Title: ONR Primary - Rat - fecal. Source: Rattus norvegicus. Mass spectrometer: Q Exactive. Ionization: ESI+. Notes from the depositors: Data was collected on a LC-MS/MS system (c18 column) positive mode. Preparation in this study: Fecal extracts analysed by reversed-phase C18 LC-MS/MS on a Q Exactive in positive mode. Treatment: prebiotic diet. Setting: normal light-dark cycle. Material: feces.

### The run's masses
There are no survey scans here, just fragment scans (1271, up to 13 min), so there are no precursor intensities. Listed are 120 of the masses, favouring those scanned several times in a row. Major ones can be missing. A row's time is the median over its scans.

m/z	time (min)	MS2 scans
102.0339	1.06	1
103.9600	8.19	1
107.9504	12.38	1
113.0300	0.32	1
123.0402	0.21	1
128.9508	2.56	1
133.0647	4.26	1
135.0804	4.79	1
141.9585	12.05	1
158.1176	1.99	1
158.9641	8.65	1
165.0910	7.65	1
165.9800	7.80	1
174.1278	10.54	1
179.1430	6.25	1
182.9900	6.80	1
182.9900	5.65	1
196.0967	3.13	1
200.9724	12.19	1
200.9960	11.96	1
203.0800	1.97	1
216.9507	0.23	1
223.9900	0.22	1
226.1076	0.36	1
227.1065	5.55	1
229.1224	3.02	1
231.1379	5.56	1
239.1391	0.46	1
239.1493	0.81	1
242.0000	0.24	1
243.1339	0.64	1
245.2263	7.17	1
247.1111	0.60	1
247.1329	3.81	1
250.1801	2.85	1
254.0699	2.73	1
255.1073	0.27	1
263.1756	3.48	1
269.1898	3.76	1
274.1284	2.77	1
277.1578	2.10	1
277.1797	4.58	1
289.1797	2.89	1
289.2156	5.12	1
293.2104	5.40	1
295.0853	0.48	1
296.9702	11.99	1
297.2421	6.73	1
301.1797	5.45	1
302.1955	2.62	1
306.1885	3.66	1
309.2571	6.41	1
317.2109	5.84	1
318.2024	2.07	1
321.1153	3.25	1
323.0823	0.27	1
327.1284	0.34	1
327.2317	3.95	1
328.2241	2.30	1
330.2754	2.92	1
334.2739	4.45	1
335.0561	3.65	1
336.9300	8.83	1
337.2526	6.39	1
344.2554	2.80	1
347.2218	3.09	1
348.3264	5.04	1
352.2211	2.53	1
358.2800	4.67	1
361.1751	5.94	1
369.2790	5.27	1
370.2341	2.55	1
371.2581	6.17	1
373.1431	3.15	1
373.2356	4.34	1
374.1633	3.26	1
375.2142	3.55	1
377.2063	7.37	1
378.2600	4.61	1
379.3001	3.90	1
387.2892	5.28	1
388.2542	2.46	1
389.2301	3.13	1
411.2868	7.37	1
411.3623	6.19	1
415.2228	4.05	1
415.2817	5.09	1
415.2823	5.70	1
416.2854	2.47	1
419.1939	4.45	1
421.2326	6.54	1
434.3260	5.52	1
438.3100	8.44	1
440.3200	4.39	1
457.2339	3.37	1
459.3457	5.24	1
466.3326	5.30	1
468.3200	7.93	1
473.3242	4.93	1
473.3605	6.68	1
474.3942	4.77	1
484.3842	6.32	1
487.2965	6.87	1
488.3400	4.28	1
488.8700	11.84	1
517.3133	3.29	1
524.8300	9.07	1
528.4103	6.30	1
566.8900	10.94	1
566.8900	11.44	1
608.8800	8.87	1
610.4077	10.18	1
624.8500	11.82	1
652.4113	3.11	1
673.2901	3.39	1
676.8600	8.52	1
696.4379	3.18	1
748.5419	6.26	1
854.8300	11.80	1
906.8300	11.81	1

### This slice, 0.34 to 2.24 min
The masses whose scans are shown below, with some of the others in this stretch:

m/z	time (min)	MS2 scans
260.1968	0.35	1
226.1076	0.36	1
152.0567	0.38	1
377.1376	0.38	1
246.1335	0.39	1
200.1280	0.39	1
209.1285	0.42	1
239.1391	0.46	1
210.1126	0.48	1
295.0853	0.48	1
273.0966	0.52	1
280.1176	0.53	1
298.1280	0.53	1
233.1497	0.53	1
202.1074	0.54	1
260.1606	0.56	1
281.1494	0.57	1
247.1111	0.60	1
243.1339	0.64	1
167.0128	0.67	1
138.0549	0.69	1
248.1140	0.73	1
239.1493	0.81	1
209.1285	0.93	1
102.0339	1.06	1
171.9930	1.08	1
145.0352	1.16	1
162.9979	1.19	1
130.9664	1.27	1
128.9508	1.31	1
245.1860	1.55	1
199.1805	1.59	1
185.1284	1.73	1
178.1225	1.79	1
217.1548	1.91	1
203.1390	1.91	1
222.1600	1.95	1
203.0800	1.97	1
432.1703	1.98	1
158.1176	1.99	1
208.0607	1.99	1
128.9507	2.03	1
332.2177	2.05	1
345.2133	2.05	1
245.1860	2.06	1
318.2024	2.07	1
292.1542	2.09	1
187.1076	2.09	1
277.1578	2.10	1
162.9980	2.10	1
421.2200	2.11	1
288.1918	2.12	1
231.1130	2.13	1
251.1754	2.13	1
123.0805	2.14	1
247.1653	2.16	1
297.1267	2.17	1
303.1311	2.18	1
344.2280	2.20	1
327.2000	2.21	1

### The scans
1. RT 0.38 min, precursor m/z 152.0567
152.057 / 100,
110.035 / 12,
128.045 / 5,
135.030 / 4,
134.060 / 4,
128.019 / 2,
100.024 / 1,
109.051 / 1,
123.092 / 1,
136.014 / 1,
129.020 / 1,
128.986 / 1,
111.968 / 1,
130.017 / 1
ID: The ion is C5H6N5O+.
Annotated peaks: 152.057 C5H6N5O+ (precursor); 135.030 C5H3N4O+ loss of NH3; 110.035 C4H4N3O+ loss of CH2N2; 109.051 C4H5N4+ loss of HNCO

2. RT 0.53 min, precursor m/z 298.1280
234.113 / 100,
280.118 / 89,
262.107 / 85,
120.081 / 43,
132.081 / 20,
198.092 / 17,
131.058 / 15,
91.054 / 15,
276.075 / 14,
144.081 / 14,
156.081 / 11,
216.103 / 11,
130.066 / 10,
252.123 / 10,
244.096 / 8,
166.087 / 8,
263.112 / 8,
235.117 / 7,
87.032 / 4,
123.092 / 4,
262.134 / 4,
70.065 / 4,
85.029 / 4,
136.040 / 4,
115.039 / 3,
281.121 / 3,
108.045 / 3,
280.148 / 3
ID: Level 3: related to the [M+H]+ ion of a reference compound, O=CC(NC(Cc1ccccc1)C(=O)O)C(O)C(O)C(O)CO, with -CH2O (-30.0106 Da). Likely C14H19NO6, observed as [M+H]+. The scaffold is a hypothesis.
Annotated peaks: 280.118 C14H18NO5+ loss of H2O; 262.107 C14H16NO4+ loss of 2 H2O; 252.123 C13H18NO4+ loss of CH2O2; 244.096 C14H14NO3+ loss of 3 H2O; 234.113 C13H16NO3+ loss of CH2O2 + H2O; 216.103 C13H14NO2+; 198.092 C13H12NO+; 166.087 C9H12NO2+; 156.081 C11H10N+; 144.081 C10H10N+; 132.081 C9H10N+; 130.066 C9H8N+; 120.081 C8H10N+; 91.054 C7H7+; 85.029 C4H5O2+

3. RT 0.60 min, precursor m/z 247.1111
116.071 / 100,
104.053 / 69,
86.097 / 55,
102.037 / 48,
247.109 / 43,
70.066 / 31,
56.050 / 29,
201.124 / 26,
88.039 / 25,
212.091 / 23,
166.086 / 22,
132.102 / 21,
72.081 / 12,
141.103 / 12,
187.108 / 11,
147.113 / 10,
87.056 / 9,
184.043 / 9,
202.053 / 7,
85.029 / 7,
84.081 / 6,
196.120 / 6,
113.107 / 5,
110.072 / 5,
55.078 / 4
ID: [M+H]+ of C10H18N2O3S; a weak lead is Methionylproline, CSCCC(N)C(=O)N1CCCC1C(=O)O or something close to it. Class: Carboxylic acids and derivatives.
Annotated peaks: 247.109 C10H19N2O3S+ (precursor); 202.053 C8H12NO3S+ loss of C2H7N; 201.124 C9H17N2O3+ loss of CH2S; 187.108 C8H15N2O3+ loss of C2H4S; 184.043 C8H10NO2S+; 166.086 C9H12NO2+; 147.113 C6H15N2O2+ loss of C4H4OS; 141.103 C7H13N2O+; 132.102 C6H14NO2+; 116.071 C5H10NO2+; 113.107 C6H13N2+; 104.053 C4H10NS+; 102.037 C4H8NS+; 88.039 C3H6NO2+; 87.056 C3H7N2O+; 86.097 C5H12N+; 85.029 C4H5O2+; 84.081 C5H10N+; 72.081 C4H10N+; 70.066 C4H8N+; 56.050 C3H6N+

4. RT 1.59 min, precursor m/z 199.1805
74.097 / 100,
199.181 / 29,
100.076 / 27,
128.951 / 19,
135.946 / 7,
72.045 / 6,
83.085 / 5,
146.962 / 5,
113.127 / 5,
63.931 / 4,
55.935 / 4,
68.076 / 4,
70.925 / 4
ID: Likely formula C11H22N2O ([M+H]+, ion C11H23N2O+).
Annotated peaks: 199.181 C11H23N2O+ (precursor); 100.076 C5H10NO+ loss of C6H13N; 83.085 C6H11+; 74.097 C4H12N+; 72.045 C3H6NO+
Possible structures for C11H22N2O [M+H]+ (probability): 3-cyclohexyl-1,1-diethylurea, CCN(CC)C(=O)NC1CCCCC1 0.18; not listed 0.82

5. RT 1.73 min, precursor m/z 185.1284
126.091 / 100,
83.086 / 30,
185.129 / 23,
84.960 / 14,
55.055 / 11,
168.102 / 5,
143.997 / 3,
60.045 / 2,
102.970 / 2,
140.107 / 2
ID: The ion is C9H17N2O2+.
Annotated peaks: 185.129 C9H17N2O2+ (precursor); 168.102 C9H14NO2+ loss of NH3; 126.091 C7H12NO+ loss of C2H5NO; 83.086 C6H11+; 55.055 C4H7+

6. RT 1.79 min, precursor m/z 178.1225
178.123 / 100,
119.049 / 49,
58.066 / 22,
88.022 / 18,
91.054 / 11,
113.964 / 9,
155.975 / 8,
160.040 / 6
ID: The ion is C11H16NO+.
Annotated peaks: 178.123 C11H16NO+ (precursor); 119.049 C8H7O+ loss of C3H9N; 91.054 C7H7+ loss of C4H9NO; 58.066 C3H8N+
Possible structures for C11H16NO [M]+ (probability): (3-formylphenyl)methyl-trimethylazanium, C[N+](C)(C)Cc1cccc(C=O)c1 0.29; (2-formylphenyl)methyl-trimethylazanium, C[N+](C)(C)Cc1ccccc1C=O 0.27; trimethyl(phenacyl)azanium, C[N+](C)(C)CC(=O)c1ccccc1 0.16; (4-formylphenyl)methyl-trimethylazanium, C[N+](C)(C)Cc1ccc(C=O)cc1 0.04; not listed 0.24

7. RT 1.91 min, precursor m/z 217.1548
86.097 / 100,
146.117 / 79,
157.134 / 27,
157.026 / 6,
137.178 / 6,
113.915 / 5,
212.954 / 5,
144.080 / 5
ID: Likely formula C10H20N2O3 ([M+H]+, ion C10H21N2O3+). Class: Carboxylic acids and derivatives.
Annotated peaks: 157.134 C8H17N2O+ loss of C2H4O2; 146.117 C7H16NO2+ loss of C3H5NO; 86.097 C5H12N+

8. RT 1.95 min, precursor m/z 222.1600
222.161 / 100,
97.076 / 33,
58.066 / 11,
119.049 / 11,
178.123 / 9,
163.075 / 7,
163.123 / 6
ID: Best ion formula, uncertain: C12H20N3O+.
Annotated peaks: 222.161 C12H20N3O+ (precursor); 178.123 C11H16NO+ loss of CH4N2; 163.123 C10H15N2+ loss of C2H5NO; 119.049 C8H7O+; 97.076 C5H9N2+; 58.066 C3H8N+

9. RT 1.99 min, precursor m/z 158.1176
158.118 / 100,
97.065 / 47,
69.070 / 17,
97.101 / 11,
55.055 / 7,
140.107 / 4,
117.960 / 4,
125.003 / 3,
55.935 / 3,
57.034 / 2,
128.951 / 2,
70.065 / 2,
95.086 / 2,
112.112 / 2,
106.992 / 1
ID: The ion is C8H16NO2+.
Annotated peaks: 158.118 C8H16NO2+ (precursor); 140.107 C8H14NO+ loss of H2O; 97.101 C7H13+ loss of CH3NO2; 97.065 C6H9O+ loss of C2H7NO; 95.086 C7H11+ loss of CH5NO2; 70.065 C4H8N+ loss of C4H8O2; 69.070 C5H9+ loss of C3H7NO2; 57.034 C3H5O+; 55.055 C4H7+

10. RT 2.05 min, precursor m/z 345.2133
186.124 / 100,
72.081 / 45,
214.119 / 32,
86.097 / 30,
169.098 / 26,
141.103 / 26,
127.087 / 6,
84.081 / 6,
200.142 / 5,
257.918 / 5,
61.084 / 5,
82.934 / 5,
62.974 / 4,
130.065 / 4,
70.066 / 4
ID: Likely formula C15H28N4O5 ([M+H]+, ion C15H29N4O5+).
Annotated peaks: 214.119 C9H16N3O3+; 186.124 C8H16N3O2+; 169.098 C8H13N2O2+; 141.103 C7H13N2O+; 130.065 C9H8N+; 127.087 C6H11N2O+; 86.097 C5H12N+; 84.081 C5H10N+; 72.081 C4H10N+; 70.066 C4H8N+
Possible structures for C15H28N4O5 [M+H]+ (probability): Asn-Val-Ile, CCC(C)C(NC(=O)C(NC(=O)C(N)CC(N)=O)C(C)C)C(=O)O 0.11; Asn-Val-Leu, CC(C)CC(NC(=O)C(NC(=O)C(N)CC(N)=O)C(C)C)C(=O)O 0.05; not listed 0.84

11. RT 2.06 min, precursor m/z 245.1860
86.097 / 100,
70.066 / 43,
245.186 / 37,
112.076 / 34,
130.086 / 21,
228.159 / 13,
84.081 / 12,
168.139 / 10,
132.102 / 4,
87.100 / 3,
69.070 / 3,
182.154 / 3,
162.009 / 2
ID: Likely formula C12H24N2O3 ([M+H]+, ion C12H25N2O3+). Class: Carboxylic acids and derivatives.
Annotated peaks: 245.186 C12H25N2O3+ (precursor); 228.159 C12H22NO3+ loss of NH3; 168.139 C10H18NO+ loss of C2H7NO2; 130.086 C6H12NO2+; 112.076 C6H10NO+; 86.097 C5H12N+; 84.081 C5H10N+; 70.066 C4H8N+

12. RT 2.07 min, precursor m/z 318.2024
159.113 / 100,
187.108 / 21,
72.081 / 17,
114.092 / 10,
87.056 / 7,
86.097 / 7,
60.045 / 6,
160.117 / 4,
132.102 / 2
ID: Likely formula C14H27N3O5 ([M+H]+, ion C14H28N3O5+).
Annotated peaks: 187.108 C8H15N2O3+; 159.113 C7H15N2O2+; 114.092 C6H12NO+; 87.056 C3H7N2O+; 86.097 C5H12N+; 72.081 C4H10N+; 60.045 C2H6NO+
Possible structures for C14H27N3O5 [M+H]+ (probability): Ser-Val-Leu, CC(C)CC(NC(=O)C(NC(=O)C(N)CO)C(C)C)C(=O)O 0.15; Ser-Val-Ile, CCC(C)C(NC(=O)C(NC(=O)C(N)CO)C(C)C)C(=O)O 0.12; not listed 0.73

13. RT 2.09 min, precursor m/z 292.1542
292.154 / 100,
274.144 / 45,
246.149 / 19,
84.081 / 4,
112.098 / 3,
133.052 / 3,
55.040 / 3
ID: Likely formula C16H21NO4 ([M+H]+, ion C16H22NO4+).
Annotated peaks: 292.154 C16H22NO4+ (precursor); 274.144 C16H20NO3+ loss of H2O; 246.149 C15H20NO2+ loss of CH2O2; 84.081 C5H10N+
Possible structures for C16H21NO4 [M+H]+ (probability): O=C1CC2CC3C(=O)C4(O)N5CCCC13C4(C2)C(O)CC5 0.21; O=C1C=C2C(O)(CCCN3CCC4=CCC(O)CC423)CO1 0.04; not listed 0.75

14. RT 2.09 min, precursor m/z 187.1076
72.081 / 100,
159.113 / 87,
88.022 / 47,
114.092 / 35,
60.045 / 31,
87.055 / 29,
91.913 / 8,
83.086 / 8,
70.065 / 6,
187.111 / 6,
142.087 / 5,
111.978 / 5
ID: The ion is C8H15N2O3+. Class: Carboxylic acids and derivatives.
Annotated peaks: 159.113 C7H15N2O2+ loss of CO; 142.087 C7H12NO2+ loss of CH3NO; 114.092 C6H12NO+ loss of C2H3NO2; 87.055 C3H7N2O+; 83.086 C6H11+; 72.081 C4H10N+; 70.065 C4H8N+; 60.045 C2H6NO+
Possible structures for C8H14N2O3 [M+H]+ (probability): 3-(hydroxymethyl)-6-propan-2-ylpiperazine-2,5-dione, CC(C)C1NC(=O)C(CO)NC1=O 0.38; not listed 0.62

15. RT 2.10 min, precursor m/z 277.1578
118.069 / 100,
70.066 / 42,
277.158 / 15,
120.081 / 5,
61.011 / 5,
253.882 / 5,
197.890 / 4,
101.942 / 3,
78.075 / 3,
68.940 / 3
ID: Likely formula C12H24N2O3S ([M+H]+, ion C12H25N2O3S+).
Annotated peaks: 277.158 C12H25N2O3S+ (precursor); 120.081 C8H10N+; 118.069 C5H12NS+; 70.066 C4H8N+; 61.011 C2H5S+

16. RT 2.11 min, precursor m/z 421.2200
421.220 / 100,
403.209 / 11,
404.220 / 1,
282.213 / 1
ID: The ion is C21H34NaO7+.
Annotated peaks: 421.220 C21H34NaO7+ (precursor); 403.209 C21H32NaO6+ loss of H2O

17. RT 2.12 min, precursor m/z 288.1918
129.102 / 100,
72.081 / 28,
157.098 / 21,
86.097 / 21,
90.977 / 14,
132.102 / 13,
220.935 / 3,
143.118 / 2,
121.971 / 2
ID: Likely formula C13H25N3O4 ([M+H]+, ion C13H26N3O4+). Class: Carboxylic acids and derivatives.
Annotated peaks: 157.098 C7H13N2O2+; 132.102 C6H14NO2+; 129.102 C6H13N2O+; 86.097 C5H12N+; 72.081 C4H10N+
Possible structures for C13H25N3O4 [M+H]+ (probability): Gly-Val-Leu, CC(C)CC(NC(=O)C(NC(=O)CN)C(C)C)C(=O)O 0.32; Gly-Val-Ile, CCC(C)C(NC(=O)C(NC(=O)CN)C(C)C)C(=O)O 0.07; not listed 0.61

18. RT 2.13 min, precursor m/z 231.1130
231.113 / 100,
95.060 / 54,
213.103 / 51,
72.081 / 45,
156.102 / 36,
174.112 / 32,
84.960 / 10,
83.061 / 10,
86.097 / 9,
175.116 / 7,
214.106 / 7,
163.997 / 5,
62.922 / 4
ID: The ion is C13H15N2O2+.
Annotated peaks: 231.113 C13H15N2O2+ (precursor); 213.103 C13H13N2O+ loss of H2O; 95.060 C5H7N2+; 83.061 C4H7N2+; 72.081 C4H10N+

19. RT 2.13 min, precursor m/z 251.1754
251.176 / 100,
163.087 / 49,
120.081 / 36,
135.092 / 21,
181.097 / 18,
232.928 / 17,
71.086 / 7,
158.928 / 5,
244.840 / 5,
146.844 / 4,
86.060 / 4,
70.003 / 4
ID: Likely formula C14H22N2O2 ([M+H]+, ion C14H23N2O2+). Class: Benzene and substituted derivatives.
Annotated peaks: 251.176 C14H23N2O2+ (precursor); 181.097 C9H13N2O2+ loss of C5H10; 163.087 C9H11N2O+ loss of C5H12O; 135.092 C8H11N2+; 120.081 C8H10N+; 86.060 C4H8NO+; 71.086 C5H11+

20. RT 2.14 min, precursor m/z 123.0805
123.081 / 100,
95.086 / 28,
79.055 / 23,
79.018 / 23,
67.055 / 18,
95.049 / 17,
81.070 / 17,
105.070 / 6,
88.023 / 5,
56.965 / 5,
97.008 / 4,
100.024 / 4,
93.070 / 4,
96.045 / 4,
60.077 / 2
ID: The ion is C8H11O+.
Annotated peaks: 123.081 C8H11O+ (precursor); 105.070 C8H9+ loss of H2O; 95.086 C7H11+ loss of CO; 95.049 C6H7O+ loss of C2H4; 93.070 C7H9+ loss of CH2O; 81.070 C6H9+ loss of C2H2O; 79.055 C6H7+ loss of C2H4O; 79.018 C5H3O+ loss of C3H8; 67.055 C5H7+ loss of C3H4O

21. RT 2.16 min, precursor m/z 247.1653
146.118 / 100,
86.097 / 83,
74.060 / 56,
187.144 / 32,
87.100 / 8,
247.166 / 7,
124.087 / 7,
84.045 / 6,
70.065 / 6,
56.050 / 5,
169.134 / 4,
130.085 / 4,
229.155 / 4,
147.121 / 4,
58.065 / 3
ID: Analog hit: Thr-Ile | CCC(C)C(NC(=O)C(N)C(C)O)C(=O)O | [M+H]+ | delta +14.0157 | +CH2. Ion C11H23N2O4+, neutral C11H22N2O4. Reads as one more CH2 (methylated form or homolog). The scaffold is a hypothesis.
Annotated peaks: 247.166 C11H23N2O4+ (precursor); 229.155 C11H21N2O3+ loss of H2O; 187.144 C9H19N2O2+ loss of C2H4O2; 169.134 C9H17N2O+ loss of C2H6O3; 146.118 C7H16NO2+; 86.097 C5H12N+; 84.045 C4H6NO+; 74.060 C3H8NO+; 70.065 C4H8N+; 58.065 C3H8N+; 56.050 C3H6N+

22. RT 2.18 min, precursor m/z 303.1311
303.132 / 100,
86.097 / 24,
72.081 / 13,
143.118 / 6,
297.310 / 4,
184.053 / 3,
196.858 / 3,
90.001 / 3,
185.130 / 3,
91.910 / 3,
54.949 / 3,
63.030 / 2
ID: [M+Na]+ of C14H20N2O4: Tyrosyl-Valine, CC(C)C(NC(=O)C(N)Cc1ccc(O)cc1)C(=O)O, or an isomer much like it. Class: Carboxylic acids and derivatives. This ion alone may not settle the call.
Annotated peaks: 303.132 C14H20N2NaO4+ (precursor); 184.053 C12H8O2+•; 143.118 C7H15N2O+; 86.097 C5H12N+; 72.081 C4H10N+

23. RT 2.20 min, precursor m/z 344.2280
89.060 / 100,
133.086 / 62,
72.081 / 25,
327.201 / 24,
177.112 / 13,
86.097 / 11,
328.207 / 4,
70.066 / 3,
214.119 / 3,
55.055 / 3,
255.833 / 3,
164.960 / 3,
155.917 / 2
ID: The ion is C14H34NO8+.
Annotated peaks: 327.201 C14H31O8+ loss of NH3; 177.112 C8H17O4+; 133.086 C6H13O3+; 89.060 C4H9O2+

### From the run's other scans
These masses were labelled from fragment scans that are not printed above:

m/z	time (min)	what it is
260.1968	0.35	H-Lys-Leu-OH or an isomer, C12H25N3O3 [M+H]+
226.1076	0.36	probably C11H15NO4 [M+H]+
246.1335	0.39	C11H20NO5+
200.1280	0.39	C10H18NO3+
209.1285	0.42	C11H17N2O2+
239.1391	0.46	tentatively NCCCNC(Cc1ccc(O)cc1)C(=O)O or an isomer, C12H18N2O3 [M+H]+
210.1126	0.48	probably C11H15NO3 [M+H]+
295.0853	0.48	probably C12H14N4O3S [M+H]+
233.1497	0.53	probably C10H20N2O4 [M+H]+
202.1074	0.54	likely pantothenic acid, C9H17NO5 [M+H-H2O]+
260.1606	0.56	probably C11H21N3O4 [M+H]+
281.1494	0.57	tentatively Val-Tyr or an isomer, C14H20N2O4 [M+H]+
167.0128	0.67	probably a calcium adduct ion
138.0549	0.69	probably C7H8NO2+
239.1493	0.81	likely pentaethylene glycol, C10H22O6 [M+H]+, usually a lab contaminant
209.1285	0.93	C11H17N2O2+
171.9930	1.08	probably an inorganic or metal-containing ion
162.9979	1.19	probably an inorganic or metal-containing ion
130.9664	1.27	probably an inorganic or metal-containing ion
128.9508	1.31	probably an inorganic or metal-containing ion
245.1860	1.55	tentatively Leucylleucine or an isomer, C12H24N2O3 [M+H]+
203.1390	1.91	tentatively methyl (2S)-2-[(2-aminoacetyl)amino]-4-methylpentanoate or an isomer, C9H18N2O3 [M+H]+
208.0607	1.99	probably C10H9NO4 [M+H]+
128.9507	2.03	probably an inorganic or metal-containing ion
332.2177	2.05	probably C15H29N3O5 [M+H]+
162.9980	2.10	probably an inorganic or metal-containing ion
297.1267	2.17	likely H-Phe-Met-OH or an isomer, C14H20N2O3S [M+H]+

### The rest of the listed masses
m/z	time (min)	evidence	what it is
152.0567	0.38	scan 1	C5H6N5O+
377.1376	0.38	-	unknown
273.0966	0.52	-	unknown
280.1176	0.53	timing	probably [M+H-H2O]+ of the molecule that gives 298.1280 (C14H19NO6)
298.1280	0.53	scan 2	probably C14H19NO6 [M+H]+
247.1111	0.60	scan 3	tentatively Methionylproline or an isomer, C10H18N2O3S [M+H]+
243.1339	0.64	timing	probably [M+H-NH3]+ of the molecule that gives 260.1606 (C11H21N3O4)
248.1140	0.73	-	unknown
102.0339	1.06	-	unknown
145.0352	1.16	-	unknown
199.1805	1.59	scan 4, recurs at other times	probably C11H22N2O [M+H]+ (perhaps background, or a peak's tail)
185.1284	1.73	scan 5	C9H17N2O2+
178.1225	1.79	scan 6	C11H16NO+
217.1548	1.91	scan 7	probably C10H20N2O3 [M+H]+
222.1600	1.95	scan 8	tentatively C12H20N3O+
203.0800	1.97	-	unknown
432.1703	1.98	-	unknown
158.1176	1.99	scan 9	C8H16NO2+
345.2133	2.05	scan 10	probably C15H28N4O5 [M+H]+
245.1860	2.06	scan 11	probably C12H24N2O3 [M+H]+
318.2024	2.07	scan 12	probably C14H27N3O5 [M+H]+
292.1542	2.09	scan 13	probably C16H21NO4 [M+H]+
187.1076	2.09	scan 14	C8H15N2O3+
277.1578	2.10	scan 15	probably C12H24N2O3S [M+H]+
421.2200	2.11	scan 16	C21H34NaO7+
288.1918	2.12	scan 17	probably C13H25N3O4 [M+H]+
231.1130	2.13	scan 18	C13H15N2O2+
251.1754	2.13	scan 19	probably C14H22N2O2 [M+H]+
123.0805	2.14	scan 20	C8H11O+
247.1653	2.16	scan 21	probably C11H22N2O4 [M+H]+
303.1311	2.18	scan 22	likely Tyrosyl-Valine or an isomer, C14H20N2O4 [M+Na]+
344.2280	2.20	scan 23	C14H34NO8+
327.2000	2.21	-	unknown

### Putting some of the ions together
- At 0.53 min, 2 masses probably come from one molecule, C14H19NO6: 298.1280 [M+H]+ and 280.1176 [M+H-H2O]+.
- At 0.56 min, 2 masses probably come from one molecule, C11H21N3O4: 260.1606 [M+H]+ and 243.1339 [M+H-NH3]+.